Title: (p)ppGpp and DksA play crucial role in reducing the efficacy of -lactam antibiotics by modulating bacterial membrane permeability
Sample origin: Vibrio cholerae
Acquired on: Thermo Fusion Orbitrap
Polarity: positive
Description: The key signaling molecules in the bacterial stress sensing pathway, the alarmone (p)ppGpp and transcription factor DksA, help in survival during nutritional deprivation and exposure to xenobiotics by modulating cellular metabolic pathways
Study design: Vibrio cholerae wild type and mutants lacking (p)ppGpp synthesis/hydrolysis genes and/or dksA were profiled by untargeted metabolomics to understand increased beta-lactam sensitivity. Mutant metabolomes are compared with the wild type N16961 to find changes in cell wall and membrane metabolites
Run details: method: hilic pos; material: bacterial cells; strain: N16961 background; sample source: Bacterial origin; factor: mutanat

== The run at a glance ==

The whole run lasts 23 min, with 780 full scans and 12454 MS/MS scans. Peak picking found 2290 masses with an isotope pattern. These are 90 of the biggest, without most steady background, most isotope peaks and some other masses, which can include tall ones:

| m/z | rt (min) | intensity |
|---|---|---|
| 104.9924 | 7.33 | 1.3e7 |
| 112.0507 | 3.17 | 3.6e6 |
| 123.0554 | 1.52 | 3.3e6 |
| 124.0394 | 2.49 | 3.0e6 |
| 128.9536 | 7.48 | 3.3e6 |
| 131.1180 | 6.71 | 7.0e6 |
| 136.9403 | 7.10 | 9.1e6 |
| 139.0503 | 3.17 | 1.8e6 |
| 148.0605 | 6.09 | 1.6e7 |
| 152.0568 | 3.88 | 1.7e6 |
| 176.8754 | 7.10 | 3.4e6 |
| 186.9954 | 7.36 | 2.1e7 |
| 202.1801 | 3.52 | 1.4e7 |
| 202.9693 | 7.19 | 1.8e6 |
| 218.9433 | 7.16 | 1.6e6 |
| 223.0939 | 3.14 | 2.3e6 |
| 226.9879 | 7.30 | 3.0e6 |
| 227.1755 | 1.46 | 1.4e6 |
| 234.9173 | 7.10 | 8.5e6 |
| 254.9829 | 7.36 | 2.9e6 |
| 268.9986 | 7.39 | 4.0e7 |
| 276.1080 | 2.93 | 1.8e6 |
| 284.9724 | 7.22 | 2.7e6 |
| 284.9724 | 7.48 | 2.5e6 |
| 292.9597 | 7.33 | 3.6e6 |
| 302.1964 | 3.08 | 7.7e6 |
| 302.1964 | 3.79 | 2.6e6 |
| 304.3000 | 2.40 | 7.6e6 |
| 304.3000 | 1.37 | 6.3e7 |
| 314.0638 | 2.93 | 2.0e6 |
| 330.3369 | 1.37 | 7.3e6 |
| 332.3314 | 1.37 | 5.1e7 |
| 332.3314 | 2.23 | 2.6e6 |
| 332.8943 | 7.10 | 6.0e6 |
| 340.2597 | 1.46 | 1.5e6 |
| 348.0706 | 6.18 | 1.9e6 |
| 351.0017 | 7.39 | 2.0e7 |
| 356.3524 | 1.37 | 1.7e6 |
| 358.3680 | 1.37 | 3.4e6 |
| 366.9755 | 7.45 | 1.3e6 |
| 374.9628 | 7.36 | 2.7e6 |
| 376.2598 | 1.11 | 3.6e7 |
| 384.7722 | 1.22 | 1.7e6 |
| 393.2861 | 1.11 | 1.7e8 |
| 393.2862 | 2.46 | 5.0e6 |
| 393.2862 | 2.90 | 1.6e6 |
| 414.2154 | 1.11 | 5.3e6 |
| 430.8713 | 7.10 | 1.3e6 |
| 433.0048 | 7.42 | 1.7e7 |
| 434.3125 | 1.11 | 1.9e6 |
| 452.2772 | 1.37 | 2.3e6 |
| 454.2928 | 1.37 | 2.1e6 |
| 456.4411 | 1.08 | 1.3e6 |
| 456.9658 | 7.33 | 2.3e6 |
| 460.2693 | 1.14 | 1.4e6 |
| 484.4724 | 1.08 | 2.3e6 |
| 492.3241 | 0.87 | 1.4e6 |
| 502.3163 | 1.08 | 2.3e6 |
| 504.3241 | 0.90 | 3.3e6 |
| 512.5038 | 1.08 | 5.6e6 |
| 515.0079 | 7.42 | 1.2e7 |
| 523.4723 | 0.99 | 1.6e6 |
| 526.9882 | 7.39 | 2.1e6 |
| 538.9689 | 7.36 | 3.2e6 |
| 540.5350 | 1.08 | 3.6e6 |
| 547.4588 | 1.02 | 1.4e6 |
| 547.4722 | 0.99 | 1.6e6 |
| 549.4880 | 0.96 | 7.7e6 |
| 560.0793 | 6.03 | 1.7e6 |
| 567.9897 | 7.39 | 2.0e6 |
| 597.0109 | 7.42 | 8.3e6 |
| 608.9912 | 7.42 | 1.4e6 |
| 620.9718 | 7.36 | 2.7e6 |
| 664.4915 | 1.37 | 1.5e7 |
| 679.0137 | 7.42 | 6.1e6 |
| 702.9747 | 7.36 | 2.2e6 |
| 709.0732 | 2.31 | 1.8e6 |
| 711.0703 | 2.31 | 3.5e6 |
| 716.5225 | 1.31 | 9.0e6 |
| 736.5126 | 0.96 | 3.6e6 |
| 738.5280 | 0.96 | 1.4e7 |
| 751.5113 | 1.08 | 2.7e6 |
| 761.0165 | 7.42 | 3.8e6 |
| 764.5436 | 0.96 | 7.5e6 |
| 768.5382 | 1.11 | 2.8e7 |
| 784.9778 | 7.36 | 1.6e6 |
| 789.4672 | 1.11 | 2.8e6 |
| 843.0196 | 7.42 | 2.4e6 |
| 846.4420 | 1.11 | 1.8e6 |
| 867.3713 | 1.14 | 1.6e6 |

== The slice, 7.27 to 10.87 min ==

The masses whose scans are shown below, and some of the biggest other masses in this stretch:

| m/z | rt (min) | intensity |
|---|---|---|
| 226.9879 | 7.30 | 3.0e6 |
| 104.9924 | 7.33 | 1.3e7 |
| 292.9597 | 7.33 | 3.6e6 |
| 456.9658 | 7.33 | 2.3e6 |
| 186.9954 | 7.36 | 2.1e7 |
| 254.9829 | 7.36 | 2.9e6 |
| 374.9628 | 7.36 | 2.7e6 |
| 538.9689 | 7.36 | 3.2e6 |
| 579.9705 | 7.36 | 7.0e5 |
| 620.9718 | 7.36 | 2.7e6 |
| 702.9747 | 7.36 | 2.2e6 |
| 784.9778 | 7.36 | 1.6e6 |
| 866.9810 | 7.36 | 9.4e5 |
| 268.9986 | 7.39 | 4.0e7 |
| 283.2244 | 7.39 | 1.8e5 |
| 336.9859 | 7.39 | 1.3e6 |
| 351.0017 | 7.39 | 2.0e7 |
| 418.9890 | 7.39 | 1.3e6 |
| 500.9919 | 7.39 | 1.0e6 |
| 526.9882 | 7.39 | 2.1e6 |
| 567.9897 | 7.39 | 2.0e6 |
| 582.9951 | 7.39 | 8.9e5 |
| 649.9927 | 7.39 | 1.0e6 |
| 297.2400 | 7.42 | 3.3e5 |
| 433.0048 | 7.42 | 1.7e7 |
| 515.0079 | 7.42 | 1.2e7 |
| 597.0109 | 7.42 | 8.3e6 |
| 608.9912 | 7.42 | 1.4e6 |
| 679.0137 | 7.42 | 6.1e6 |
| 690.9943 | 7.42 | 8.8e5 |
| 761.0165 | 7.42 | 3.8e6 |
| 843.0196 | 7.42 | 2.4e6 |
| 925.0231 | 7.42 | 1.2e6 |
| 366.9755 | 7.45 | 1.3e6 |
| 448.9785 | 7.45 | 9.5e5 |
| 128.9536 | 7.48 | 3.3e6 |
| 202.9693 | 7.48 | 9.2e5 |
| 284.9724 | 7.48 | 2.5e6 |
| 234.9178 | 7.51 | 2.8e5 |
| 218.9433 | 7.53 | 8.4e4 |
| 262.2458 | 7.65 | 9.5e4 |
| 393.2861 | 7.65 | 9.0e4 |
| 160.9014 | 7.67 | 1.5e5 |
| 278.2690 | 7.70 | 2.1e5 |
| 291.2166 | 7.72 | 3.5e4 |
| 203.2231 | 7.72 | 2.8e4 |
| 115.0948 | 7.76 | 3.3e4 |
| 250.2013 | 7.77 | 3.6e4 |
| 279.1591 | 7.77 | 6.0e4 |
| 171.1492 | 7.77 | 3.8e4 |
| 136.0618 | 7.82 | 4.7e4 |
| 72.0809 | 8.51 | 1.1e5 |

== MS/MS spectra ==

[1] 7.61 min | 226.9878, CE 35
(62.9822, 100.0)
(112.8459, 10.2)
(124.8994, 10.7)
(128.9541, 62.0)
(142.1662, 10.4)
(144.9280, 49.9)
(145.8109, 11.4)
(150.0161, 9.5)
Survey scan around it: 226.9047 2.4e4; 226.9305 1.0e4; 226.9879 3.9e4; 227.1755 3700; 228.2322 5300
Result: Reads as salt cluster ion (C4H7O5Na4+). A better scan would help confirm this. The spectrum may be mixed.

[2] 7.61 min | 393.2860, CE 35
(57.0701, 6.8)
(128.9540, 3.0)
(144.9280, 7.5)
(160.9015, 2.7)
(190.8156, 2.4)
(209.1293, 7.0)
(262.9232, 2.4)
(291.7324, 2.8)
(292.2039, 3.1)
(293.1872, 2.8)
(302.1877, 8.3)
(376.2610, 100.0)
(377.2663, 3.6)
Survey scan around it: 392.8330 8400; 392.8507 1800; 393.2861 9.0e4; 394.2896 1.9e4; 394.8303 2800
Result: [M+NH4]+ of C21H33N3O3; a weak lead is CC(C)(C)C(=O)Nc1cc(NC(=O)C(C)(C)C)cc(NC(=O)C(C)(C)C)c1 or something close to it. Likely class: Benzene and substituted derivatives.
Chance of each structure for C21H33N3O3 [M+NH4]+:
CC(C)(C)C(=O)Nc1cc(NC(=O)C(C)(C)C)cc(NC(=O)C(C)(C)C)c1 (35%)
other (65%)
Peaks:
57.0701 C4H9+
209.1293 C11H17N2O2+ loss of C10H20N2O
376.2610 C21H34N3O3+ loss of NH3

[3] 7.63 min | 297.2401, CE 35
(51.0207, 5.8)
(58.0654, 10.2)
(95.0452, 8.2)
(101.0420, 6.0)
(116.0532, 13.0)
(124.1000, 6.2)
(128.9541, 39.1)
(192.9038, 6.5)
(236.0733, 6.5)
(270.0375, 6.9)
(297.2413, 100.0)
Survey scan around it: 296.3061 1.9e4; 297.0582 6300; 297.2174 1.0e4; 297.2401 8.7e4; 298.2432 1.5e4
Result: Composition C16H34NaO3+; not identified further. Another ion of the same compound would help confirm this.

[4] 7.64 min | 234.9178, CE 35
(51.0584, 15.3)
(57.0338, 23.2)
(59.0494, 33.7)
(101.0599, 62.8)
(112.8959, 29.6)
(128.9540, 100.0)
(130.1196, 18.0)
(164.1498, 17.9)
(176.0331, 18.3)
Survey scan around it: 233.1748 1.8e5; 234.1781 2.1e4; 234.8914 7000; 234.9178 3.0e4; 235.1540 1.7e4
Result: Reads as inorganic or metal-containing ion. The spectrum may be mixed.

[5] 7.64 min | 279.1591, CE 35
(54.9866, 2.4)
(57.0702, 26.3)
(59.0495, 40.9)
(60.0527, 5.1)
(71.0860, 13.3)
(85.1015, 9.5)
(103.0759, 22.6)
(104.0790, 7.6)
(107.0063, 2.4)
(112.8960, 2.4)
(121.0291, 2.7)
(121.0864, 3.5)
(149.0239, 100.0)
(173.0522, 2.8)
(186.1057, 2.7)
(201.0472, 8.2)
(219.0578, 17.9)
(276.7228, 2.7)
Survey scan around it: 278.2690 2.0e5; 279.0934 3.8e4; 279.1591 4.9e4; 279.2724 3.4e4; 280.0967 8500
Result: C16H23O4+; most likely C16H22O4 as [M+H]+. No structure assigned. Likely class: Benzene and substituted derivatives. The spectrum may be mixed.
Chance of each structure for C16H22O4 [M+H]+:
Octyl hydrogen phthalate, CCCCCCCCOC(=O)c1ccccc1C(=O)O (19%)
Diisobutyl phthalate, CC(C)COC(=O)c1ccccc1C(=O)OCC(C)C (8%)
Dibutyl phthalate, CCCCOC(=O)c1ccccc1C(=O)OCCCC (5%)
other (68%)
Peaks:
57.0702 C4H9+
59.0495 C3H7O+
71.0860 C5H11+
85.1015 C6H13+ loss of C10H10O4
103.0759 C5H11O2+ loss of C11H12O2
149.0239 C8H5O3+ loss of C8H18O

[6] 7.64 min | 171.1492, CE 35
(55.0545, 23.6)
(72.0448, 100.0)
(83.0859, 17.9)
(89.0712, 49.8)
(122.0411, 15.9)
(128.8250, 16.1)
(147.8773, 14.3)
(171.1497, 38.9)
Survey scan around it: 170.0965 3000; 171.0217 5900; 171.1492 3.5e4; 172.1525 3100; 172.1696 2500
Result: C9H19N2O+; most likely C9H18N2O as [M+H]+. No structure assigned.
Chance of each structure for C9H18N2O [M+H]+:
3-Cyclohexyl-1,1-dimethylurea, CN(C)C(=O)NC1CCCCC1 (14%)
other (86%)
Peaks:
55.0545 C4H7+ loss of C5H12N2O
72.0448 C3H6NO+ loss of C6H13N
83.0859 C6H11+ loss of C3H8N2O
89.0712 C3H9N2O+ loss of C6H10
171.1497 precursor

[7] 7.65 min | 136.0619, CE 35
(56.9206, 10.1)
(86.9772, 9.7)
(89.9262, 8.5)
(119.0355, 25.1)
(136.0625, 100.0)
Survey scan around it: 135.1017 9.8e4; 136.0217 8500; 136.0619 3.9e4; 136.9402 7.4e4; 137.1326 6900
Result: Composition C5H6N5+; not identified further.

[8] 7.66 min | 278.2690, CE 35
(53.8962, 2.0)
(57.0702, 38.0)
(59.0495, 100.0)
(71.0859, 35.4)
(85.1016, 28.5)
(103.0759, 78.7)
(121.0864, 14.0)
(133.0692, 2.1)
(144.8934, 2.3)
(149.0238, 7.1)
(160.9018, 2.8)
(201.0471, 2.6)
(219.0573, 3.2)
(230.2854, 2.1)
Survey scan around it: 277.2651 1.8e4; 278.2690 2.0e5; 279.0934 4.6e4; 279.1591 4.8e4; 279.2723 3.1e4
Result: [M+NH4]+ of C15H32O3; a weak lead is 1-[2-(2-methoxyethoxy)ethoxy]decane, CCCCCCCCCCOCCOCCOC or something close to it. Likely class: Organooxygen compounds.
Peaks:
57.0702 C4H9+
59.0495 C3H7O+
71.0859 C5H11+
85.1016 C6H13+
103.0759 C5H11O2+
121.0864 C5H13O3+ loss of C10H23N

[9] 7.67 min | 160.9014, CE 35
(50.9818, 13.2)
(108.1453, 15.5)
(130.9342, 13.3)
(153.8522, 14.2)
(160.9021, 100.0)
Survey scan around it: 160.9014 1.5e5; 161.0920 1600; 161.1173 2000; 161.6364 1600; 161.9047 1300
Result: Reads as inorganic or metal-containing ion.

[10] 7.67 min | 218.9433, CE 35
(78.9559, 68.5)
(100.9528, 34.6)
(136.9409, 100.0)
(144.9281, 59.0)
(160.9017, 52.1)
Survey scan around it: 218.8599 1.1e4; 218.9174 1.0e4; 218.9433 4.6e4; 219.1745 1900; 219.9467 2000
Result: Reads as inorganic or metal-containing ion.

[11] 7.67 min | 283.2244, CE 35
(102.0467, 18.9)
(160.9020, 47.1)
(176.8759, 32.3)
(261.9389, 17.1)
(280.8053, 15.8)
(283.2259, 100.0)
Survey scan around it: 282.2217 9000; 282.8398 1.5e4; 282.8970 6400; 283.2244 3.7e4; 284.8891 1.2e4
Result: Composition C15H32NaO3+; not identified further. Another ion of the same compound would help confirm this.

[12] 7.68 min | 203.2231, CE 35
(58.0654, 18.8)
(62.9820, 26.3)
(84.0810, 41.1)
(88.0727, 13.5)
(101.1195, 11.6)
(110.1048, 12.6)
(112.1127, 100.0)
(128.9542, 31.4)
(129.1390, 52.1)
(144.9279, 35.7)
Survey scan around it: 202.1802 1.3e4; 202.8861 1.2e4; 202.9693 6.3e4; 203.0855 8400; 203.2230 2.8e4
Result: [M+H]+ of C10H26N4; best candidate, uncertain: Spermine, NCCCNCCCCNCCCN. Some main peaks are unassigned, so the spectrum may be mixed. The spectrum may be mixed.

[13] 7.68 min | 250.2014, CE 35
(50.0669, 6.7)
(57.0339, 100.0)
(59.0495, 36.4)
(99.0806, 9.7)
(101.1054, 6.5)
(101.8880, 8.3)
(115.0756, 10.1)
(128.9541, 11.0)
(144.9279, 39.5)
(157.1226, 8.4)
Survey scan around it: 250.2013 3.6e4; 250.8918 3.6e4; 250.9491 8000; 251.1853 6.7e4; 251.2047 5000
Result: C12H28NO4+; most likely C12H24O4 as [M+NH4]+. No structure assigned. The spectrum may be mixed.
Chance of each structure for C12H24O4 [M+NH4]+:
C=CCOCC(C)OCC(C)OCC(C)O (24%)
2-[2-(2-prop-2-enoxypropoxy)propoxy]propan-1-ol, C=CCOC(C)COC(C)COC(C)CO (10%)
other (66%)
Peaks:
57.0339 C3H5O+
59.0495 C3H7O+ loss of C9H21NO3
99.0806 C6H11O+
115.0756 C6H11O2+
157.1226 C9H17O2+

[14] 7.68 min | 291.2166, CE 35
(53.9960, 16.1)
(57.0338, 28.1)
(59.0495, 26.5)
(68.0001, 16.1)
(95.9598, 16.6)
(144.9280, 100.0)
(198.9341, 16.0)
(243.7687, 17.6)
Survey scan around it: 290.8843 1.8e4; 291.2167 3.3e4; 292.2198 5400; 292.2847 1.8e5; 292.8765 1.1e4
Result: Ion formula probably C15H31O5+. A better scan would help confirm this. Some main peaks are unassigned, so the spectrum may be mixed.

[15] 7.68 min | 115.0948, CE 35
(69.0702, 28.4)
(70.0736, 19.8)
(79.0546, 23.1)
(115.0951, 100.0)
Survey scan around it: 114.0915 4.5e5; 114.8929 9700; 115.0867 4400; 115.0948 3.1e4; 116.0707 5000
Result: Composition C6H12NO+; not identified further. The selected precursor is its M+1 isotope peak.

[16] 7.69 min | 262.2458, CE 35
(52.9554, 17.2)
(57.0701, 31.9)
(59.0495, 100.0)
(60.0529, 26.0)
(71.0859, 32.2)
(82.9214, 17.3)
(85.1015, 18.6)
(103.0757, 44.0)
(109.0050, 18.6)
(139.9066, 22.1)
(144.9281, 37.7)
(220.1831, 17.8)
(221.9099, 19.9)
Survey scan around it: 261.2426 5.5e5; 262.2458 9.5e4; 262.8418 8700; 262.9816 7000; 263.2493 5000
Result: C15H33O3+; most likely C15H32O3 as [M+H]+. No structure assigned. Likely class: Organooxygen compounds. The selected precursor is its M+1 isotope peak.

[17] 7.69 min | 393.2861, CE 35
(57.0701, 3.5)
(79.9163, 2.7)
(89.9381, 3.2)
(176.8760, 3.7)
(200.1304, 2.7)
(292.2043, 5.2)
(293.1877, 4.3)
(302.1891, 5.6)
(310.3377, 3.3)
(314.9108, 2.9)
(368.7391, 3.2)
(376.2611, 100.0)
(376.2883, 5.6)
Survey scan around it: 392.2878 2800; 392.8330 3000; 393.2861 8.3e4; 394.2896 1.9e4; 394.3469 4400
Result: [M+NH4]+ of C21H33N3O3; best candidate, uncertain: CC(C)(C)C(=O)Nc1cc(NC(=O)C(C)(C)C)cc(NC(=O)C(C)(C)C)c1. Likely class: Benzene and substituted derivatives.
Chance of each structure for C21H33N3O3 [M+NH4]+:
CC(C)(C)C(=O)Nc1cc(NC(=O)C(C)(C)C)cc(NC(=O)C(C)(C)C)c1 (62%)
N-[3,5-bis(2-methylbutanoylamino)phenyl]-2-methylbutanamide, CCC(C)C(=O)Nc1cc(NC(=O)C(C)CC)cc(NC(=O)C(C)CC)c1 (5%)
other (33%)
Peaks:
292.2043 C16H26N3O2+ loss of C5H11NO
293.1877 C16H25N2O3+ loss of C5H12N2
376.2611 C21H34N3O3+ loss of NH3

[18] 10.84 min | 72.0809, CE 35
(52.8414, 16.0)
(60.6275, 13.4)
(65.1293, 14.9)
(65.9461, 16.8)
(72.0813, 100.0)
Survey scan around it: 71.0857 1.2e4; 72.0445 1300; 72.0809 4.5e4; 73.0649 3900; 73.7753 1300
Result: Ion formula probably C4H10N+. Another ion of the same compound would help confirm this.

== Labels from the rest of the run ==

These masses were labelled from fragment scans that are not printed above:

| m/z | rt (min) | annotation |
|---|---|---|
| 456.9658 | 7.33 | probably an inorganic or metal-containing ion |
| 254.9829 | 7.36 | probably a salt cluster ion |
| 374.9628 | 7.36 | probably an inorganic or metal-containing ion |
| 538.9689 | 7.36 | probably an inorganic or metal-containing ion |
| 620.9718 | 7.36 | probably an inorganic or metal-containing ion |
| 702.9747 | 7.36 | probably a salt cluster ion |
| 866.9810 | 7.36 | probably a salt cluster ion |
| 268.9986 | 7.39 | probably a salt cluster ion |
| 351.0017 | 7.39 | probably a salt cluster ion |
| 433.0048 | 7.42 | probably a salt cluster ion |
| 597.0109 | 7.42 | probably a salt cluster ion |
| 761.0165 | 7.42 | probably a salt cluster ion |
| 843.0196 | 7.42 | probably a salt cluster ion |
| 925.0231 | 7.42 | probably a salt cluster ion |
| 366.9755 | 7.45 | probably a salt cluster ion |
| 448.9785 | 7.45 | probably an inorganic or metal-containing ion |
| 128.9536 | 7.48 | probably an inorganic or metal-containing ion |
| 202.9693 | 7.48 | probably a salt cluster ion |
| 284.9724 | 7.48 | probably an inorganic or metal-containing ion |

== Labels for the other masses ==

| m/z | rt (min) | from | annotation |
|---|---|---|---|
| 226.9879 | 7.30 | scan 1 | probably a salt cluster ion |
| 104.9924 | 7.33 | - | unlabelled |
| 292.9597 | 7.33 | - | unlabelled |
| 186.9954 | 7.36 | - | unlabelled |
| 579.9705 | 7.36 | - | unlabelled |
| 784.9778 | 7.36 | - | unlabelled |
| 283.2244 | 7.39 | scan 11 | probably C15H32NaO3+ |
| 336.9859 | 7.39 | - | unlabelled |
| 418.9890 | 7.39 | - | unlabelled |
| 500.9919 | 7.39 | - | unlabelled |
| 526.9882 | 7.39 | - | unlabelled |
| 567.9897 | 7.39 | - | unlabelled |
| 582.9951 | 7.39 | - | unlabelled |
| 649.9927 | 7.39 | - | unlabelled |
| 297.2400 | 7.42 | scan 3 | probably C16H34NaO3+ |
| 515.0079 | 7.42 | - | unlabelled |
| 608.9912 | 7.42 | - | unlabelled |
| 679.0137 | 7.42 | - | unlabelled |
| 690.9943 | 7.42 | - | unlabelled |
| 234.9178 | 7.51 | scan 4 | probably an inorganic or metal-containing ion |
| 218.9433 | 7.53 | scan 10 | probably an inorganic or metal-containing ion |
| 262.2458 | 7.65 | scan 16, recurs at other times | perhaps an isotope peak of C15H33O3+ (perhaps background, or a peak's tail) |
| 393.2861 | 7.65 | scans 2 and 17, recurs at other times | tentatively CC(C)(C)C(=O)Nc1cc(NC(=O)C(C)(C)C)cc(NC(=O)C(C)(C)C)c1 or an isomer, C21H33N3O3 [M+NH4]+, usually a lab contaminant (perhaps background, or a peak's tail) |
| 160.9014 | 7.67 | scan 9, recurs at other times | probably an inorganic or metal-containing ion (perhaps background, or a peak's tail) |
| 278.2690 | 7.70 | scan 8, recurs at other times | tentatively 1-[2-(2-methoxyethoxy)ethoxy]decane or an isomer, C15H32O3 [M+NH4]+, usually a lab contaminant (perhaps background, or a peak's tail) |
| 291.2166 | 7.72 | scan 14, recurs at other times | tentatively C15H31O5+ (the spectrum may be mixed) (perhaps background, or a peak's tail) |
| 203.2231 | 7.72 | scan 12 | tentatively Spermine, C10H26N4 [M+H]+ (the spectrum may be mixed) |
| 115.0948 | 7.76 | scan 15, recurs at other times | perhaps an isotope peak of C6H12NO+ (perhaps background, or a peak's tail) |
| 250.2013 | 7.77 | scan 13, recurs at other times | probably C12H24O4 [M+NH4]+ (the spectrum may be mixed) (perhaps background, or a peak's tail) |
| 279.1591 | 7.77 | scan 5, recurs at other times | probably C16H22O4 [M+H]+ (the spectrum may be mixed) (perhaps background, or a peak's tail) |
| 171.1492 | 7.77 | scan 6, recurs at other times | probably C9H18N2O [M+H]+ (perhaps background, or a peak's tail) |
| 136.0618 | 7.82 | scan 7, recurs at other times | probably C5H6N5+ (perhaps background, or a peak's tail) |
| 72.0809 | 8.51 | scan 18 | tentatively C4H10N+ |